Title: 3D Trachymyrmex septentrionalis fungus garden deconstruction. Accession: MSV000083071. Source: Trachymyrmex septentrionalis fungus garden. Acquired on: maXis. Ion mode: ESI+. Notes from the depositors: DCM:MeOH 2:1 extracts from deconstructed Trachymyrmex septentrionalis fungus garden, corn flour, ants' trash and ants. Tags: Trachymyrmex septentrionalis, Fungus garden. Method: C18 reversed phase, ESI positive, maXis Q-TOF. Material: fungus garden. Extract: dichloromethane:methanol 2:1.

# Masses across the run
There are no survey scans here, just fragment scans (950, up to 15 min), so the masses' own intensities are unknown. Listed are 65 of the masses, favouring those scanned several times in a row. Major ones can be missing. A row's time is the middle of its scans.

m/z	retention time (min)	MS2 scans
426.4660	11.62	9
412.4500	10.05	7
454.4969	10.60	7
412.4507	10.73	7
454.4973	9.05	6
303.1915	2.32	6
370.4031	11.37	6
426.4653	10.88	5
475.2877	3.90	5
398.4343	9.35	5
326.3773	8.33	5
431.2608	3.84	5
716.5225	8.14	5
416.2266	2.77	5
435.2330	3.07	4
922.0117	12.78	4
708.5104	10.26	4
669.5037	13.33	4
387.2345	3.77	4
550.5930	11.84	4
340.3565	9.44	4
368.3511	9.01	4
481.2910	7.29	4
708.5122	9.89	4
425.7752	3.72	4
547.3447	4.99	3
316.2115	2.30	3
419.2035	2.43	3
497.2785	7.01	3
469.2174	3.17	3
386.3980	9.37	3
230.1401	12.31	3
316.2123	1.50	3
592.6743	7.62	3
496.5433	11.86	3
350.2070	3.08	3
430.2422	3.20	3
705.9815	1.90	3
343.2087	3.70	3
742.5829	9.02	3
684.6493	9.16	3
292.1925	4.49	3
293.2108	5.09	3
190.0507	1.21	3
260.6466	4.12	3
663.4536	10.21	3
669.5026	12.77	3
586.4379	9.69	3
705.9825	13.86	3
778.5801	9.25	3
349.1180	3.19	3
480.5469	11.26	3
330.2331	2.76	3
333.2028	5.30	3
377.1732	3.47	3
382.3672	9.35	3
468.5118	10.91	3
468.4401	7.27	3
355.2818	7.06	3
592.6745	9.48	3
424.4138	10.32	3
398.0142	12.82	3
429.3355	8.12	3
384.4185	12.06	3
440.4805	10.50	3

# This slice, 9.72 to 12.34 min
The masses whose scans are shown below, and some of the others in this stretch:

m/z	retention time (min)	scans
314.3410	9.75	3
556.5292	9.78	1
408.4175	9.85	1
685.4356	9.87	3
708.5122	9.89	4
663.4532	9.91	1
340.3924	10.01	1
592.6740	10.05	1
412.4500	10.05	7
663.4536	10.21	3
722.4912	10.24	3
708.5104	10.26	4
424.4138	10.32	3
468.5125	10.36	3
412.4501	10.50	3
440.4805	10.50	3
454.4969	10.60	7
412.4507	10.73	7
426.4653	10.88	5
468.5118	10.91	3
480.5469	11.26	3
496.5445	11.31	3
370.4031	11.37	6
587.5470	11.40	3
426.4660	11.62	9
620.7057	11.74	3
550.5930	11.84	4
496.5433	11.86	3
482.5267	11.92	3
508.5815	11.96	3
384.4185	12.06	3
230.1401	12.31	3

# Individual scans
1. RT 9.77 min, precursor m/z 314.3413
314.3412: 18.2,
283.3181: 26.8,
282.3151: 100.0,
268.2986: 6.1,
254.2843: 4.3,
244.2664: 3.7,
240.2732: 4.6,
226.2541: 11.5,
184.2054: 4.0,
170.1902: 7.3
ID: Likely formula C20H43NO ([M+H]+, ion C20H44NO+). Confidence 0.92.
Annotated peaks:
  m/z 314.3412 C20H44NO+ (precursor)
  m/z 282.3151 C19H40N+ (loss of CH4O)
  m/z 254.2843 C17H36N+ (loss of C3H8O)
  m/z 226.2541 C15H32N+ (loss of C5H12O)
  m/z 184.2054 C12H26N+
  m/z 170.1902 C11H24N+

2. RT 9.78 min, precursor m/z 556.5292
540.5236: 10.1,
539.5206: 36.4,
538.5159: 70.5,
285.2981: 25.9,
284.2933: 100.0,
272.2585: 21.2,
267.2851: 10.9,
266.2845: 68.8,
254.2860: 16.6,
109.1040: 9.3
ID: Ion formula C34H70NO4+; adduct and structure open. This scan alone may not settle the call.

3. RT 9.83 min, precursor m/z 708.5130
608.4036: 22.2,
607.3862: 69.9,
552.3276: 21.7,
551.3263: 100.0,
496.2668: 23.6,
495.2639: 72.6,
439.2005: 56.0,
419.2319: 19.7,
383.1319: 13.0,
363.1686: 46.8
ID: Ranked ion formulas (unconfirmed): C37H75NO9P+, score 0.10.

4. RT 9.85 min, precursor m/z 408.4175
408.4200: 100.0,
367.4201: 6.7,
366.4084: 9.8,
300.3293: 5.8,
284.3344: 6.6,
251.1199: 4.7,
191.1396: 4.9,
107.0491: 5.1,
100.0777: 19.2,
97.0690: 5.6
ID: Best ion formula, uncertain: C27H54NO+. This scan alone may not settle the call.

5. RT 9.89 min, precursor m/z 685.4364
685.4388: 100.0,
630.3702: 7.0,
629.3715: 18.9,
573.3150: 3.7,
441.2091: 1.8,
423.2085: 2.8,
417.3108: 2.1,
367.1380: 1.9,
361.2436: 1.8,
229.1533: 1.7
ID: Likely formula C42H63O4P ([M+Na]+, ion C42H63NaO4P+). Another ion of the same compound would help confirm this. Confidence 0.77.
Annotated peaks:
  m/z 685.4388 C42H63NaO4P+ (precursor)
  m/z 629.3715 C38H55NaO4P+ (loss of C4H8)
  m/z 573.3150 C34H47NaO4P+
  m/z 417.3108 C21H47NaO4P+

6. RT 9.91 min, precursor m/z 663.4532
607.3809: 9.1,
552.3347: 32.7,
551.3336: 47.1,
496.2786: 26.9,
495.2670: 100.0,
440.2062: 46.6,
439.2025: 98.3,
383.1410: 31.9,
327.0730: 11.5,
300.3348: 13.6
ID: Elutes with scan 5, and together they fit one molecule, C42H63O4P, as [M+Na]+ there and [M+H]+ here. [M+H]+ of C42H63O4P, probably Tris(2,4-di-tert-butylphenyl)phosphate, CC(C)(C)c1ccc(OP(=O)(Oc2ccc(C(C)(C)C)cc2C(C)(C)C)Oc2ccc(C(C)(C)C)cc2C(C)(C)C)c(C(C)(C)C)c1. Confidence 0.79. Class: Organic phosphoric acids and derivatives.
Annotated peaks:
  m/z 552.3347 C34H49O4P+•
  m/z 551.3336 C34H48O4P+
  m/z 496.2786 C30H41O4P+•
  m/z 495.2670 C30H40O4P+
  m/z 439.2025 C26H32O4P+
  m/z 383.1410 C22H24O4P+
Ranked candidates for C42H63O4P [M+H]+:
  Tris(2,4-di-tert-butylphenyl)phosphate, CC(C)(C)c1ccc(OP(=O)(Oc2ccc(C(C)(C)C)cc2C(C)(C)C)Oc2ccc(C(C)(C)C)cc2C(C)(C)C)c(C(C)(C)C)c1: 0.79
  other: 0.21

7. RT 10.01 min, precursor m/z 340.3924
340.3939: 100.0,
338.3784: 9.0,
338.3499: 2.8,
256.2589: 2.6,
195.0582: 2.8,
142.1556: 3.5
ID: Best ion formula, uncertain: C23H50N+.

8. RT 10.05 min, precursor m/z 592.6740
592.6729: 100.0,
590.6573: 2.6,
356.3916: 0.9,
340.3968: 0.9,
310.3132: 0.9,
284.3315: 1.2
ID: Ion formula C41H86N+; adduct and structure open. This scan alone may not settle the call.

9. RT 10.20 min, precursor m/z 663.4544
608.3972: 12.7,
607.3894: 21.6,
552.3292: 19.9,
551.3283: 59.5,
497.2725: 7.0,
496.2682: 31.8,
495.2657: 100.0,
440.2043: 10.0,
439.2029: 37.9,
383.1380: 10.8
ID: [M+H]+, C42H63O4P, CC(C)(C)c1ccc(OP(=O)(Oc2ccc(C(C)(C)C)cc2C(C)(C)C)Oc2ccc(C(C)(C)C)cc2C(C)(C)C)c(C(C)(C)C)c1, Tris(2,4-di-tert-butylphenyl)phosphate [level 2].
Annotated peaks:
  m/z 608.3972 C38H57O4P+•
  m/z 607.3894 C38H56O4P+ (loss of C4H8)
  m/z 551.3283 C34H48O4P+
  m/z 495.2657 C30H40O4P+
  m/z 439.2029 C26H32O4P+

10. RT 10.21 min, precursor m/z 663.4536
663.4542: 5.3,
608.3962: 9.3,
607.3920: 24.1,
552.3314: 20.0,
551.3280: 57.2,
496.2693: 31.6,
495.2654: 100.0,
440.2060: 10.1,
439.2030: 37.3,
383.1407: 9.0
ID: Level 2: Tris(2,4-di-tert-butylphenyl)phosphate | C42H63O4P | [M+H]+ | CC(C)(C)c1ccc(OP(=O)(Oc2ccc(C(C)(C)C)cc2C(C)(C)C)Oc2ccc(C(C)(C)C)cc2C(C)(C)C)c(C(C)(C)C)c1. Belongs to Organic phosphoric acids and derivatives.
Annotated peaks:
  m/z 663.4542 C42H64O4P+ (precursor)
  m/z 607.3920 C38H56O4P+ (loss of C4H8)
  m/z 551.3280 C34H48O4P+
  m/z 495.2654 C30H40O4P+
  m/z 439.2030 C26H32O4P+
  m/z 383.1407 C22H24O4P+

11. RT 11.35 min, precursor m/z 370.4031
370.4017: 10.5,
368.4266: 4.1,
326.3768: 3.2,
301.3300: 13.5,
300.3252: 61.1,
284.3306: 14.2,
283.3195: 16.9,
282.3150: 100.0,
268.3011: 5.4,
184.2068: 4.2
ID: Ion formula C24H52NO+; adduct and structure open. Confidence 0.99. Class: Organonitrogen compounds.
Annotated peaks:
  m/z 370.4017 C24H52NO+ (precursor)
  m/z 300.3252 C19H42NO+ (loss of C5H10)
  m/z 284.3306 C19H42N+ (loss of C5H10O)
  m/z 282.3150 C19H40N+ (loss of C5H12O)
  m/z 268.3011 C18H38N+
  m/z 184.2068 C12H26N+

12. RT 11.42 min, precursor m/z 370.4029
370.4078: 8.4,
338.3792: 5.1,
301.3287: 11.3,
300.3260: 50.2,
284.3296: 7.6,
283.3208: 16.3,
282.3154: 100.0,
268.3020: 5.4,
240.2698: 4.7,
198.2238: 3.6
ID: Ion formula C24H52NO+; adduct and structure open. Confidence 0.99. Class: Organonitrogen compounds.
Annotated peaks:
  m/z 370.4078 C24H52NO+ (precursor)
  m/z 338.3792 C23H48N+ (loss of CH4O)
  m/z 300.3260 C19H42NO+ (loss of C5H10)
  m/z 282.3154 C19H40N+ (loss of C5H12O)
  m/z 268.3020 C18H38N+
  m/z 240.2698 C16H34N+

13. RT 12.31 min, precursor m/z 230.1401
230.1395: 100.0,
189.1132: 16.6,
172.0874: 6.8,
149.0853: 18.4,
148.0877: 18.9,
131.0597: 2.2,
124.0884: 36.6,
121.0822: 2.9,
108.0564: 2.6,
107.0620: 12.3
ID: Ion formula C12H16N5+; adduct and structure open. Confidence 1.00.
Annotated peaks:
  m/z 230.1395 C12H16N5+ (precursor)
  m/z 189.1132 C10H13N4+ (loss of C2H3N)
  m/z 172.0874 C10H10N3+ (loss of C2H6N2)
  m/z 148.0877 C8H10N3+ (loss of C4H6N2)
  m/z 124.0884 C6H10N3+
  m/z 108.0564 C5H6N3+

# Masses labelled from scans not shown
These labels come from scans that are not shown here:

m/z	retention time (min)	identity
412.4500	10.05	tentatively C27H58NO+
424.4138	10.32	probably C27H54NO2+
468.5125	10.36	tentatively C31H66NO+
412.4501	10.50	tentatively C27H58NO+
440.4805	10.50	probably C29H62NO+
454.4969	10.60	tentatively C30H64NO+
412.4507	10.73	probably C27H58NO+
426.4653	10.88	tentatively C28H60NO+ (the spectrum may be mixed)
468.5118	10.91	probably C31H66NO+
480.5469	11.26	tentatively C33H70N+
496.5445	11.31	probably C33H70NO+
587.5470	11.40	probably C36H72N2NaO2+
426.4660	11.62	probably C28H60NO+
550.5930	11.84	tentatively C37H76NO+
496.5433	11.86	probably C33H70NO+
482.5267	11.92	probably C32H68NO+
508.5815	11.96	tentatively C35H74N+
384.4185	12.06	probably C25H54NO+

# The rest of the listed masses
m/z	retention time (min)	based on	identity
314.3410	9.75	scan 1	probably C20H43NO [M+H]+
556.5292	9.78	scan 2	probably C34H70NO4+
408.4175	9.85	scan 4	tentatively C27H54NO+
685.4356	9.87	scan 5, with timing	probably [M+Na]+ of the molecule that gives 663.4532 (likely Tris(2,4-di-tert-butylphenyl)phosphate), usually a lab contaminant
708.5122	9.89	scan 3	unknown
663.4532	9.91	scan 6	likely Tris(2,4-di-tert-butylphenyl)phosphate, C42H63O4P [M+H]+, usually a lab contaminant
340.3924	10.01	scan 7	tentatively C23H50N+
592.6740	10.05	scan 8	probably C41H86N+
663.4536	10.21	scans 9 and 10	putatively Tris(2,4-di-tert-butylphenyl)phosphate, C42H63O4P [M+H]+, usually a lab contaminant
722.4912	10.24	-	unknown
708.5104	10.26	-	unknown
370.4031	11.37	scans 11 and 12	C24H52NO+
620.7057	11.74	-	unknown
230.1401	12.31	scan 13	C12H16N5+

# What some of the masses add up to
- At 9.91 min, 2 masses probably come from one molecule, likely Tris(2,4-di-tert-butylphenyl)phosphate (C42H63O4P), usually a lab contaminant: 663.4532 [M+H]+ and 685.4356 [M+Na]+.